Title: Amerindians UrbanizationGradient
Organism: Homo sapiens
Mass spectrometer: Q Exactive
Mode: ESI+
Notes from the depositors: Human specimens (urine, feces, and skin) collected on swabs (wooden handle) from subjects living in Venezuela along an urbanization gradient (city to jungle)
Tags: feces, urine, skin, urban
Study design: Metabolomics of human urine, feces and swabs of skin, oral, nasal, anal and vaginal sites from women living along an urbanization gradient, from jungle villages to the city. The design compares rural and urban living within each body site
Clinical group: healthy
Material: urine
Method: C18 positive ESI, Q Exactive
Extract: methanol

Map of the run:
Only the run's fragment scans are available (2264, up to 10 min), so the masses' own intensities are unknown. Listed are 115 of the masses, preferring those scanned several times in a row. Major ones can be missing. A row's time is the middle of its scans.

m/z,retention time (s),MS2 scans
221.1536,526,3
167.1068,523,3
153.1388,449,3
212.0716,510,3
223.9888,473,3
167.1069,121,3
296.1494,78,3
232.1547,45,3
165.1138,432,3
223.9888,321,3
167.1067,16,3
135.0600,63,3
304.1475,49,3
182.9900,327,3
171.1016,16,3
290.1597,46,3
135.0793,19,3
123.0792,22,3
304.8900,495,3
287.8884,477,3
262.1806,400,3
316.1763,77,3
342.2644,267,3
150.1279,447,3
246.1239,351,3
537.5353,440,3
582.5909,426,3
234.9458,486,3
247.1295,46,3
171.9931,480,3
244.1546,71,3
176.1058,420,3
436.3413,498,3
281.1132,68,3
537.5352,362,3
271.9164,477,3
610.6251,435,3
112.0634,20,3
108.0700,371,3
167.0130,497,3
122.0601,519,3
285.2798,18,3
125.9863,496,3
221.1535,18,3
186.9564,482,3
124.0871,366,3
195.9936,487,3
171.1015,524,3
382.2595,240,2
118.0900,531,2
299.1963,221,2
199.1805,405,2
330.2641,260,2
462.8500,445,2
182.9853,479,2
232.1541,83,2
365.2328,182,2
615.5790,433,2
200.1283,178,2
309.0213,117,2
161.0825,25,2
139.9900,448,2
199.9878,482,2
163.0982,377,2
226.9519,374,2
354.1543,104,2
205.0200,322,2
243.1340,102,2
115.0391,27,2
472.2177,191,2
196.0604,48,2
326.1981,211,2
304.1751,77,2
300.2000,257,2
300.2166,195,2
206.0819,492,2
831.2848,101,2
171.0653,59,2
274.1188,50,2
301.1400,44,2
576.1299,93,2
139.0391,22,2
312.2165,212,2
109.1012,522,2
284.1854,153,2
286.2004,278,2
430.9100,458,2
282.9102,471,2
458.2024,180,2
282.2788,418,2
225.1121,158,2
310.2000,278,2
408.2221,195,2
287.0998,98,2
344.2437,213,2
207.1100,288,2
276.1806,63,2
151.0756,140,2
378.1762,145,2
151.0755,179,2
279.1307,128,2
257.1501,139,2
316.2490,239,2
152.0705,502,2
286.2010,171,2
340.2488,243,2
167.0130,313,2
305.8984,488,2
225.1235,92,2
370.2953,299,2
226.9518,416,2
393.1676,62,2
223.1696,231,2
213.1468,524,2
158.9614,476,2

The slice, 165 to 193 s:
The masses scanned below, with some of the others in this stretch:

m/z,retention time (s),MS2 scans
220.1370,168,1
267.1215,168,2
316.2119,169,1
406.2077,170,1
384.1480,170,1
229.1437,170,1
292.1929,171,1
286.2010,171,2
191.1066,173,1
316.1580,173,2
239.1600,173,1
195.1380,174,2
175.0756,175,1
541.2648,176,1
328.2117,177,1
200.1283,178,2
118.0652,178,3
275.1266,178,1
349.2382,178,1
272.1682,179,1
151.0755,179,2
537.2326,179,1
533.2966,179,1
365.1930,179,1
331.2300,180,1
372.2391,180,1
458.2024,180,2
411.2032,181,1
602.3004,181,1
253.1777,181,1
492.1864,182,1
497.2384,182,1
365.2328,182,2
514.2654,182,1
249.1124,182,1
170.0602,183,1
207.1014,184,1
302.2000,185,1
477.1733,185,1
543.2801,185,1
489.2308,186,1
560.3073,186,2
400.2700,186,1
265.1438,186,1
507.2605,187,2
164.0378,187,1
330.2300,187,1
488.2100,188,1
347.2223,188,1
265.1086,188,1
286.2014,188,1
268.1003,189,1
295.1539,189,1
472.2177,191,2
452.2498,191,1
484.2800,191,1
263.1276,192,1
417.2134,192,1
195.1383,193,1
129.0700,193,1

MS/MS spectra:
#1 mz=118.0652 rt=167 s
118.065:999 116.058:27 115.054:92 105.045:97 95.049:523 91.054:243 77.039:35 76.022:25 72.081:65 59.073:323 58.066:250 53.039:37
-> Ion formula C8H8N+; adduct and structure open.

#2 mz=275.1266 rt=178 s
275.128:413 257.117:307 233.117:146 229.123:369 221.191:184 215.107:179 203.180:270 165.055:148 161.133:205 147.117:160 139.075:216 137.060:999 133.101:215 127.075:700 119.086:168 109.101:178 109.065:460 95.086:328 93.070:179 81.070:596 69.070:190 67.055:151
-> Ion formula probably C16H19O4+. (p = 0.80).
Fragment ions: m/z 67.055 C5H7+; m/z 69.070 C5H9+; m/z 81.070 C6H9+; m/z 93.070 C7H9+; m/z 95.086 C7H11+; m/z 109.065 C7H9O+; m/z 109.101 C8H13+; m/z 119.086 C9H11+; m/z 127.075 C7H11O2+; m/z 133.101 C10H13+; m/z 137.060 C8H9O2+; m/z 139.075 C8H11O2+; m/z 147.117 C11H15+; m/z 161.133 C12H17+; m/z 165.055 C9H9O3+; m/z 215.107 C14H15O2+ (loss of C2H4O2); m/z 229.123 C15H17O2+ (loss of CH2O2); m/z 233.117 C14H17O3+ (loss of C2H2O); m/z 257.117 C16H17O3+ (loss of H2O); m/z 275.128 C16H19O4+ (precursor)

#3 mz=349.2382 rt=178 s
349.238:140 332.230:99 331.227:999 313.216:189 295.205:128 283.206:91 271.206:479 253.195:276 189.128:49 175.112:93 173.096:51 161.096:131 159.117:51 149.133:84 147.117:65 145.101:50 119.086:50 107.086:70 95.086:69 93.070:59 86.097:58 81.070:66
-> Tentatively Alfadolone, CC12CC(=O)C3C(CCC4CC(O)CCC43C)C1CCC2C(=O)CO (C21H32O4, [M+H]+). (p = 0.54). Likely class: Steroids and steroid derivatives.
Structure candidates for C21H32O4 [M+H]+, most likely first: 0.54 Alfadolone, CC12CC(=O)C3C(CCC4CC(O)CCC43C)C1CCC2C(=O)CO; 0.19 CC(=O)C1(O)CCC2C3CCC4CC(O)CCC4(C)C3C(=O)CC21C; 0.05 CC12CCC3C(CCC4=CC(=O)CC(O)C43C)C1CCC2C(O)CO; 0.03 CC(=O)C1CCC2C3CCC4CC(O)C(O)CC4(C)C3C(=O)CC12C; 0.19 none of these
Fragment ions: m/z 81.070 C6H9+; m/z 93.070 C7H9+; m/z 95.086 C7H11+; m/z 107.086 C8H11+; m/z 119.086 C9H11+; m/z 145.101 C11H13+; m/z 147.117 C11H15+; m/z 149.133 C11H17+; m/z 159.117 C12H15+; m/z 161.096 C11H13O+; m/z 173.096 C12H13O+; m/z 175.112 C12H15O+; m/z 189.128 C13H17O+; m/z 253.195 C19H25+; m/z 271.206 C19H27O+ (loss of C2H6O3); m/z 283.206 C20H27O+; m/z 295.205 C21H27O+ (loss of 3 H2O); m/z 313.216 C21H29O2+ (loss of 2 H2O); m/z 331.227 C21H31O3+ (loss of H2O); m/z 349.238 C21H33O4+ (precursor)

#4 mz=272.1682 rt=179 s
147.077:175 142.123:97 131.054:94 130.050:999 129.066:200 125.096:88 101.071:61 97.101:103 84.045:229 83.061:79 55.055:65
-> Likely formula C13H22N2O4 ([M+H]+, ion C13H23N2O4+). What was isolated is the M+1 isotope of that ion. (p = 0.73)

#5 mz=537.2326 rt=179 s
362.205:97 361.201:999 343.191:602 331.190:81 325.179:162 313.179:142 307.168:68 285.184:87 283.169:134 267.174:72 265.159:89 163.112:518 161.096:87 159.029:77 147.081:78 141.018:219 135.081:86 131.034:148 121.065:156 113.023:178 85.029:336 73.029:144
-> Ion formula probably C27H37O11+. (p = 0.52).
Structure candidates for C27H36O11 [M+H]+, most likely first: 0.08 Aldosterone 18-glucuronide, CC12CCC(=O)C=C1CCC1C2C2CC3(C(OC4OC(C(=O)O)C(O)C(O)C4O)O2)C(C(=O)CO)CCC13; 0.05 CC12CCC(=O)C=C1CCC1C2C(=O)CC2(C)C1CCC2(O)C(=O)COC1OC(C(=O)O)C(O)C(O)C1O (in silico); 0.87 none of these
Fragment ions: m/z 73.029 C3H5O2+; m/z 85.029 C4H5O2+; m/z 113.023 C5H5O3+; m/z 121.065 C8H9O+; m/z 131.034 C5H7O4+; m/z 135.081 C9H11O+; m/z 141.018 C6H5O4+; m/z 147.081 C10H11O+; m/z 159.029 C6H7O5+; m/z 161.096 C11H13O+; m/z 163.112 C11H15O+; m/z 265.159 C19H21O+; m/z 267.174 C19H23O+; m/z 283.169 C19H23O2+; m/z 285.184 C19H25O2+; m/z 307.168 C21H23O2+; m/z 313.179 C20H25O3+; m/z 325.179 C21H25O3+; m/z 331.190 C20H27O4+; m/z 343.191 C21H27O4+; m/z 361.201 C21H29O5+

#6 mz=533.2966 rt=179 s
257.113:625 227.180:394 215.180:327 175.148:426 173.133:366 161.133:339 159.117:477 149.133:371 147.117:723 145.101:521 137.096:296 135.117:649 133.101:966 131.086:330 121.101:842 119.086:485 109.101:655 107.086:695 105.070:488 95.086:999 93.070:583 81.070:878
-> Candidate ion formulas, none certain: C26H45O11+ 0.72. If right, neutral C26H44O11, [M+H]+. Assuming C26H45O11+: peaks explained: 227.180 C17H23+, 215.180 C16H23+, 175.148 C13H19+, 173.133 C13H17+, 161.133 C12H17+, 159.117 C12H15+, 149.133 C11H17+, 147.117 C11H15+, 145.101 C11H13+, 137.096 C9H13O+, 135.117 C10H15+, 133.101 C10H13+, 131.086 C10H11+, 121.101 C9H13+, 119.086 C9H11+, 109.101 C8H13+, 107.086 C8H11+, 105.070 C8H9+, 95.086 C7H11+, 93.070 C7H9+, 81.070 C6H9+.

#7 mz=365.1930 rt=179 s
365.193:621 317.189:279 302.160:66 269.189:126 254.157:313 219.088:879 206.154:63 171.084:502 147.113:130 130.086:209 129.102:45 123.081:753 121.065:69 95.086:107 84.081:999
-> Ion formula probably C16H33N2O3S2+. (p = 0.58).
Structure candidates for C16H32N2O3S2 [M+H]+, most likely first: 0.12 CSCCC(CCCCC(=O)NCCCCC(N)C(=O)O)SC (in silico); 0.88 none of these
Fragment ions: m/z 84.081 C5H10N+; m/z 95.086 C7H11+; m/z 121.065 C8H9O+; m/z 123.081 C8H11O+; m/z 129.102 C6H13N2O+; m/z 130.086 C6H12NO2+; m/z 147.113 C6H15N2O2+; m/z 171.084 C9H15OS+; m/z 206.154 C13H20NO+; m/z 219.088 C10H19OS2+; m/z 254.157 C14H24NOS+; m/z 302.160 C15H28NOS2+ (loss of CH5NO2); m/z 317.189 C15H29N2O3S+ (loss of CH4S); m/z 365.193 C16H33N2O3S2+ (precursor)

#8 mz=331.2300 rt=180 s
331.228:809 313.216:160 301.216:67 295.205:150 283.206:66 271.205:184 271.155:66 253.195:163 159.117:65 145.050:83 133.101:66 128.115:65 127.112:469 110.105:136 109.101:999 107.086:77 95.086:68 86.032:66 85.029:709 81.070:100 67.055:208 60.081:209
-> By mass alone: 109.101 C8H13+, 107.086 C8H11+, 95.086 C7H11+, 85.029 C4H5O2+, 81.070 C6H9+, 67.055 C5H7+, 60.081 C3H10N+. Often a marker: 85.029 (the acylcarnitine marker); isomers are possible.

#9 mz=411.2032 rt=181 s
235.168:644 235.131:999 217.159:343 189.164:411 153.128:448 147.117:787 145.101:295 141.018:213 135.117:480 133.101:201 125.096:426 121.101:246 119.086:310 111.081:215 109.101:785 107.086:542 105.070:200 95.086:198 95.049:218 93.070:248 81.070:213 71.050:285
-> Ion formula probably C21H31O8+. (p = 0.56).
Fragment ions: m/z 71.050 C4H7O+; m/z 81.070 C6H9+; m/z 93.070 C7H9+; m/z 95.049 C6H7O+; m/z 95.086 C7H11+; m/z 105.070 C8H9+; m/z 107.086 C8H11+; m/z 109.101 C8H13+; m/z 111.081 C7H11O+; m/z 119.086 C9H11+; m/z 121.101 C9H13+; m/z 125.096 C8H13O+; m/z 133.101 C10H13+; m/z 135.117 C10H15+; m/z 141.018 C6H5O4+; m/z 145.101 C11H13+; m/z 147.117 C11H15+; m/z 153.128 C10H17O+; m/z 189.164 C14H21+; m/z 217.159 C15H21O+; m/z 235.168 C15H23O2+

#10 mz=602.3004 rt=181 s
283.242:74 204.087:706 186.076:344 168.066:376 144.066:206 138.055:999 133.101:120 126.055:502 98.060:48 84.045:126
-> Ion formula probably C29H48NO10S+. (p = 0.61).
Fragment ions: m/z 84.045 C4H6NO+; m/z 98.060 C5H8NO+; m/z 126.055 C6H8NO2+; m/z 133.101 C10H13+; m/z 138.055 C7H8NO2+; m/z 144.066 C6H10NO3+; m/z 168.066 C8H10NO3+; m/z 186.076 C8H12NO4+; m/z 204.087 C8H14NO5+; m/z 283.242 C21H31+

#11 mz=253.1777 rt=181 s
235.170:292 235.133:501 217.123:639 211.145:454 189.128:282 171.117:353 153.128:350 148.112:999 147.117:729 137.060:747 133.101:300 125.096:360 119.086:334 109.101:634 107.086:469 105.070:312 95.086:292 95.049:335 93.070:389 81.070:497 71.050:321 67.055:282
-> By mass alone: 71.050 C4H7O+.

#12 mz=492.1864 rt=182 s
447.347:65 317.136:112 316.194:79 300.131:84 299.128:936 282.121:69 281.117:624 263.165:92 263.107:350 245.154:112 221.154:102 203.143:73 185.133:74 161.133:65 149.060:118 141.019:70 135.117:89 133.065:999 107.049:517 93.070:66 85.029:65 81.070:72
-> Tentatively Enterolactone 3''-glucuronide, O=C1OCC(Cc2cccc(OC3OC(C(=O)O)C(O)C(O)C3O)c2)C1Cc1cccc(O)c1 or a related isomer (C24H26O10, [M+NH4]+). (p = 0.50). Likely class: Lignan glycosides.
Structure candidates for C24H26O10 [M+NH4]+, most likely first: 0.07 Enterolactone 3''-glucuronide, O=C1OCC(Cc2cccc(OC3OC(C(=O)O)C(O)C(O)C3O)c2)C1Cc1cccc(O)c1; 0.07 Enterolactone 3'-glucuronide, O=C1OCC(Cc2cccc(O)c2)C1Cc1cccc(OC2OC(C(=O)O)C(O)C(O)C2O)c1; 0.86 none of these
Fragment ions: m/z 81.070 C6H9+; m/z 85.029 C4H5O2+; m/z 93.070 C7H9+; m/z 107.049 C7H7O+; m/z 133.065 C9H9O+; m/z 135.117 C10H15+; m/z 141.019 C6H5O4+; m/z 149.060 C9H9O2+; m/z 161.133 C12H17+; m/z 185.133 C14H17+; m/z 203.143 C14H19O+; m/z 221.154 C14H21O2+; m/z 245.154 C16H21O2+; m/z 263.107 C18H15O2+; m/z 263.165 C16H23O3+; m/z 281.117 C18H17O3+; m/z 299.128 C18H19O4+

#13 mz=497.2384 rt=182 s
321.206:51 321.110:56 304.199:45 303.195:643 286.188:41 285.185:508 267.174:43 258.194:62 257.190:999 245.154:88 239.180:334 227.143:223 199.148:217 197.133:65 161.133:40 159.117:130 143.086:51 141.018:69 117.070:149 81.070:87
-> Likely formula C25H36O10 ([M+H]+, ion C25H37O10+). (p = 0.87).
Fragment ions: m/z 81.070 C6H9+; m/z 117.070 C9H9+; m/z 141.018 C6H5O4+; m/z 143.086 C11H11+; m/z 159.117 C12H15+; m/z 161.133 C12H17+; m/z 197.133 C15H17+; m/z 199.148 C15H19+; m/z 227.143 C16H19O+; m/z 239.180 C18H23+; m/z 245.154 C16H21O2+; m/z 257.190 C18H25O+; m/z 267.174 C19H23O+; m/z 285.185 C19H25O2+; m/z 303.195 C19H27O3+; m/z 321.206 C19H29O4+

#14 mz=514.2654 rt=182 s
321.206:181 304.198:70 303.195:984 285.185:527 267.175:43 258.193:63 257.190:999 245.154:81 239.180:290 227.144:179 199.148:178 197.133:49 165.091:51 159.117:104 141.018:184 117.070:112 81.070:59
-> Elutes with scan 13, and the two masses fit one molecule, C25H36O10, as [M+H]+ there and [M+NH4]+ here. The ion is then C25H40NO10+.
Fragment ions: m/z 81.070 C6H9+; m/z 117.070 C9H9+; m/z 141.018 C6H5O4+; m/z 159.117 C12H15+; m/z 165.091 C10H13O2+; m/z 197.133 C15H17+; m/z 199.148 C15H19+; m/z 227.144 C16H19O+; m/z 239.180 C18H23+; m/z 245.154 C16H21O2+; m/z 257.190 C18H25O+; m/z 267.175 C19H23O+; m/z 285.185 C19H25O2+; m/z 303.195 C19H27O3+; m/z 321.206 C19H29O4+

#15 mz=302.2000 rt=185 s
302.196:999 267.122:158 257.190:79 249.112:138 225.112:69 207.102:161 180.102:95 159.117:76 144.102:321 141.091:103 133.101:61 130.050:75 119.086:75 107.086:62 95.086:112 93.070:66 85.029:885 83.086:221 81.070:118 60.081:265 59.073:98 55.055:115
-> By mass alone: 107.086 C8H11+, 95.086 C7H11+, 93.070 C7H9+, 85.029 C4H5O2+, 83.086 C6H11+, 81.070 C6H9+, 60.081 C3H10N+, 55.055 C4H7+. Often a marker: 85.029 (the acylcarnitine marker); isomers are possible.

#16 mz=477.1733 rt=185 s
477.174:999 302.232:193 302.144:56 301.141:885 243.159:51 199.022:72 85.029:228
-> Likely formula C22H30O10 ([M+Na]+, ion C22H30NaO10+). (p = 0.71).
Fragment ions: m/z 85.029 C4H5O2+; m/z 199.022 C6H8NaO6+; m/z 243.159 C13H23O4+; m/z 301.141 C16H22NaO4+; m/z 477.174 C22H30NaO10+ (precursor)

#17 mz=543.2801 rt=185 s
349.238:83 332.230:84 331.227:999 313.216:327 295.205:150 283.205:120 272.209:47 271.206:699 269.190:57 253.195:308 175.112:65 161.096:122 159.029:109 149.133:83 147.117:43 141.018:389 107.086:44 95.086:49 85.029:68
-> Likely formula C27H42O11 ([M+H]+, ion C27H43O11+). (p = 0.91). Likely class: Steroids and steroid derivatives.
Structure candidates for C27H42O11 [M+H]+, most likely first: 0.23 CC12CCC(OC3OC(C(=O)O)C(O)C(O)C3O)CC1CCC1C2C(=O)CC2(C)C1CCC2(O)C(O)CO; 0.13 Cortolone-3-glucuronide, CC12CC(OC3OC(C(=O)O)C(O)C(O)C3O)CCC1CCC1C2C(=O)CC2(C)C1CCC2(O)C(O)CO; 0.05 CC12CCC(O)CC1CCC1C2C(O)CC2(C)C1CCC2(O)C(=O)COC1OC(C(=O)O)C(O)C(O)C1O; 0.59 none of these
Fragment ions: m/z 85.029 C4H5O2+; m/z 95.086 C7H11+; m/z 107.086 C8H11+; m/z 141.018 C6H5O4+; m/z 147.117 C11H15+; m/z 149.133 C11H17+; m/z 159.029 C6H7O5+; m/z 161.096 C11H13O+; m/z 175.112 C12H15O+; m/z 253.195 C19H25+; m/z 269.190 C19H25O+; m/z 271.206 C19H27O+; m/z 283.205 C20H27O+; m/z 295.205 C21H27O+; m/z 313.216 C21H29O2+; m/z 331.227 C21H31O3+; m/z 349.238 C21H33O4+

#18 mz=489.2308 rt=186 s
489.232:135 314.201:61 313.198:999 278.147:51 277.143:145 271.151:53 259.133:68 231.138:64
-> Likely formula C21H38O11 ([M+Na]+, ion C21H38NaO11+). Another ion of the same compound would help confirm this. (p = 0.80).
Fragment ions: m/z 231.138 C15H19O2+; m/z 259.133 C16H19O3+; m/z 271.151 C12H24NaO5+; m/z 313.198 C15H30NaO5+; m/z 489.232 C21H38NaO11+ (precursor)

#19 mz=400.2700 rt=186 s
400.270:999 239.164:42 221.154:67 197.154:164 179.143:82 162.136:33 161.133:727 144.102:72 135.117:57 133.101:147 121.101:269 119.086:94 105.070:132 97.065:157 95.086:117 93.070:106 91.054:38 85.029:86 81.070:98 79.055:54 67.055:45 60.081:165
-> Tentatively the lipid CAR 14:2;O2 (C21H37NO6, [M+H]+). (p = 0.59).
Fragment ions: m/z 60.081 C3H10N+; m/z 67.055 C5H7+; m/z 79.055 C6H7+; m/z 81.070 C6H9+; m/z 85.029 C4H5O2+; m/z 91.054 C7H7+; m/z 93.070 C7H9+; m/z 95.086 C7H11+; m/z 97.065 C6H9O+; m/z 105.070 C8H9+; m/z 119.086 C9H11+; m/z 121.101 C9H13+; m/z 133.101 C10H13+; m/z 135.117 C10H15+; m/z 144.102 C7H14NO2+; m/z 161.133 C12H17+; m/z 179.143 C12H19O+; m/z 197.154 C12H21O2+; m/z 221.154 C14H21O2+; m/z 239.164 C14H23O3+; m/z 400.270 C21H38NO6+ (precursor)

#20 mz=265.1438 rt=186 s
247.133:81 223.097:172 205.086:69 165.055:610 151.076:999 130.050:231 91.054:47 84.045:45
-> Tentatively Gamma-CEHC, Cc1c(O)cc2c(c1C)OC(C)(CCC(=O)O)CC2 (C15H20O4, [M+H]+). (p = 0.64).
Structure candidates for C15H20O4 [M+H]+, most likely first: 0.64 Gamma-CEHC, Cc1c(O)cc2c(c1C)OC(C)(CCC(=O)O)CC2; 0.10 Cc1cc(O)c(C)c2c1OC(C)(CCC(=O)O)CC2; 0.26 none of these
Fragment ions: m/z 91.054 C7H7+; m/z 151.076 C9H11O2+; m/z 165.055 C9H9O3+; m/z 205.086 C12H13O3+ (loss of C3H8O); m/z 223.097 C12H15O4+ (loss of C3H6); m/z 247.133 C15H19O3+ (loss of H2O)

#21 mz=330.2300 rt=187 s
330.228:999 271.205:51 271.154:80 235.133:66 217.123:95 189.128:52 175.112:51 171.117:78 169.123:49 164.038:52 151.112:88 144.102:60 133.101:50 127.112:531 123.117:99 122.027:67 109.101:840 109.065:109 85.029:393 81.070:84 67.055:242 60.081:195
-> Likely formula C17H31NO5 ([M+H]+, ion C17H32NO5+). (p = 0.86).
Fragment ions: m/z 60.081 C3H10N+; m/z 67.055 C5H7+; m/z 81.070 C6H9+; m/z 85.029 C4H5O2+; m/z 109.065 C7H9O+; m/z 109.101 C8H13+; m/z 123.117 C9H15+; m/z 127.112 C8H15O+; m/z 133.101 C10H13+; m/z 144.102 C7H14NO2+; m/z 151.112 C10H15O+; m/z 169.123 C10H17O2+; m/z 171.117 C13H15+; m/z 175.112 C12H15O+; m/z 217.123 C14H17O2+; m/z 235.133 C14H19O3+; m/z 271.154 C14H23O5+ (loss of C3H9N); m/z 330.228 C17H32NO5+ (precursor)

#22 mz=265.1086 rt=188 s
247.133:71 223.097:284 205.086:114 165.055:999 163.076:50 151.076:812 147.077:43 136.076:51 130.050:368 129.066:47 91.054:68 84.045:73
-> Ion formula C14H17O5+; adduct and structure open. This scan alone may not settle the call. (p = 0.92).
Fragment ions: m/z 91.054 C7H7+; m/z 151.076 C9H11O2+; m/z 163.076 C10H11O2+; m/z 165.055 C9H9O3+; m/z 205.086 C12H13O3+ (loss of C2H4O2); m/z 223.097 C12H15O4+ (loss of C2H2O)

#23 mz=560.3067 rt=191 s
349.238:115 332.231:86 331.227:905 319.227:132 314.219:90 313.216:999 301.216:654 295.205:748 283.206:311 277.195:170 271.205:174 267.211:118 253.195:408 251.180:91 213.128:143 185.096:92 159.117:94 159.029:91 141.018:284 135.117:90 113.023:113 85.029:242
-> Elutes with scan 17, and the two masses fit one molecule, C27H42O11, as [M+H]+ there and [M+NH4]+ here. The ion is then C27H46NO11+.
Structure candidates for C27H42O11 [M+NH4]+, most likely first: 0.12 CC12CCC(OC3OC(C(=O)O)C(O)C(O)C3O)CC1CCC1C2C(O)CC2(C)C1CCC2(O)C(=O)CO; 0.09 Cortolone-3-glucuronide, CC12CC(OC3OC(C(=O)O)C(O)C(O)C3O)CCC1CCC1C2C(=O)CC2(C)C1CCC2(O)C(O)CO; 0.79 none of these
Fragment ions: m/z 85.029 C4H5O2+; m/z 113.023 C5H5O3+; m/z 135.117 C10H15+; m/z 141.018 C6H5O4+; m/z 159.029 C6H7O5+; m/z 159.117 C12H15+; m/z 185.096 C13H13O+; m/z 213.128 C15H17O+; m/z 251.180 C19H23+; m/z 253.195 C19H25+; m/z 267.211 C20H27+; m/z 271.205 C19H27O+; m/z 277.195 C21H25+; m/z 283.206 C20H27O+; m/z 295.205 C21H27O+; m/z 301.216 C20H29O2+; m/z 319.227 C20H31O3+; m/z 331.227 C21H31O3+; m/z 349.238 C21H33O4+

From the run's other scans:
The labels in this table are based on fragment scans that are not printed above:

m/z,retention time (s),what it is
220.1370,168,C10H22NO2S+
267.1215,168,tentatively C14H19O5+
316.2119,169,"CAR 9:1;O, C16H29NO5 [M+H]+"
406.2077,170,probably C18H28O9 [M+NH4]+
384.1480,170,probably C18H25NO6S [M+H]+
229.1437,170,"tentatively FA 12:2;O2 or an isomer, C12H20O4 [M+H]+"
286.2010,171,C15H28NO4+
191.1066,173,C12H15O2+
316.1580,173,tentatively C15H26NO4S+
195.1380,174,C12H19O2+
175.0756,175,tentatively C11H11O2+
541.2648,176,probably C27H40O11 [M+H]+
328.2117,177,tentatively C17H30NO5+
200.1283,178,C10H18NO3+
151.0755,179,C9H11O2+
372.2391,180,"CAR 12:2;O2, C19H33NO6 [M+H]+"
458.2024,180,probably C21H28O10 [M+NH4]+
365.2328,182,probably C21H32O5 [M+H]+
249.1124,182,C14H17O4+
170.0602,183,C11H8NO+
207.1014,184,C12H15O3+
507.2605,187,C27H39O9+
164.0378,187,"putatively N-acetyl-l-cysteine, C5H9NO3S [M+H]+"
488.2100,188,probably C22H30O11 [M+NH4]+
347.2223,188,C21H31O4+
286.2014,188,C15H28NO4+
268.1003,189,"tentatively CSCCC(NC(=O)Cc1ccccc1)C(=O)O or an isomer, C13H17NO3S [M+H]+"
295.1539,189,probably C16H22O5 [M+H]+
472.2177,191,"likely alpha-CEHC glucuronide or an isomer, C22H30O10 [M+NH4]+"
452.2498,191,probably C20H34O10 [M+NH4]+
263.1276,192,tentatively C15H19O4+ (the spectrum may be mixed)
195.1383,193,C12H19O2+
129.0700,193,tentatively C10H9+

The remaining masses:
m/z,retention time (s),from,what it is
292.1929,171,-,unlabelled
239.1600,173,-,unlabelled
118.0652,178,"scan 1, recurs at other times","probably C8H8N+ (perhaps background, or a peak's tail)"
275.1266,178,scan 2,tentatively C16H19O4+
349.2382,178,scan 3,"tentatively Alfadolone, C21H32O4 [M+H]+"
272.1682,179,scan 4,perhaps an isotope peak of C13H23N2O4+
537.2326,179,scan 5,tentatively C27H37O11+
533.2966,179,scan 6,unlabelled
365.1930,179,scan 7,tentatively C16H33N2O3S2+
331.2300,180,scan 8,unlabelled
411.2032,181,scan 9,tentatively C21H31O8+
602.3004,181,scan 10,tentatively C29H48NO10S+
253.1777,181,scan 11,unlabelled
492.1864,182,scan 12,"tentatively Enterolactone 3''-glucuronide or an isomer, C24H26O10 [M+NH4]+"
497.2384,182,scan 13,probably C25H36O10 [M+H]+
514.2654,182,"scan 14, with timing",probably [M+NH4]+ of the molecule that gives 497.2384 (C25H36O10)
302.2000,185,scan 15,unlabelled
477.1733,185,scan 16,probably C22H30O10 [M+Na]+
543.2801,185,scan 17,probably C27H42O11 [M+H]+
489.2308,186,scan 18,probably C21H38O11 [M+Na]+
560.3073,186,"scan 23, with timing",probably [M+NH4]+ of the molecule that gives 543.2801 (C27H42O11)
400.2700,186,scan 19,"tentatively CAR 14:2;O2, C21H37NO6 [M+H]+"
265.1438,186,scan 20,"tentatively Gamma-CEHC, C15H20O4 [M+H]+"
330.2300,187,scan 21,probably C17H31NO5 [M+H]+
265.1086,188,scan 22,probably C14H17O5+
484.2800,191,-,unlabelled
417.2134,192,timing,probably [M+H-H2O]+ of the molecule that gives 452.2498 (C20H34O10)

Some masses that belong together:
- At 182 s, 2 masses probably come from one molecule, C25H36O10: 497.2384 [M+H]+ and 514.2654 [M+NH4]+.
- At 185 s, 2 masses probably come from one molecule, C27H42O11: 543.2801 [M+H]+ and 560.3073 [M+NH4]+.
- At 191 s, 2 masses probably come from one molecule, C20H34O10: 452.2498 [M+NH4]+ and 417.2134 [M+H-H2O]+.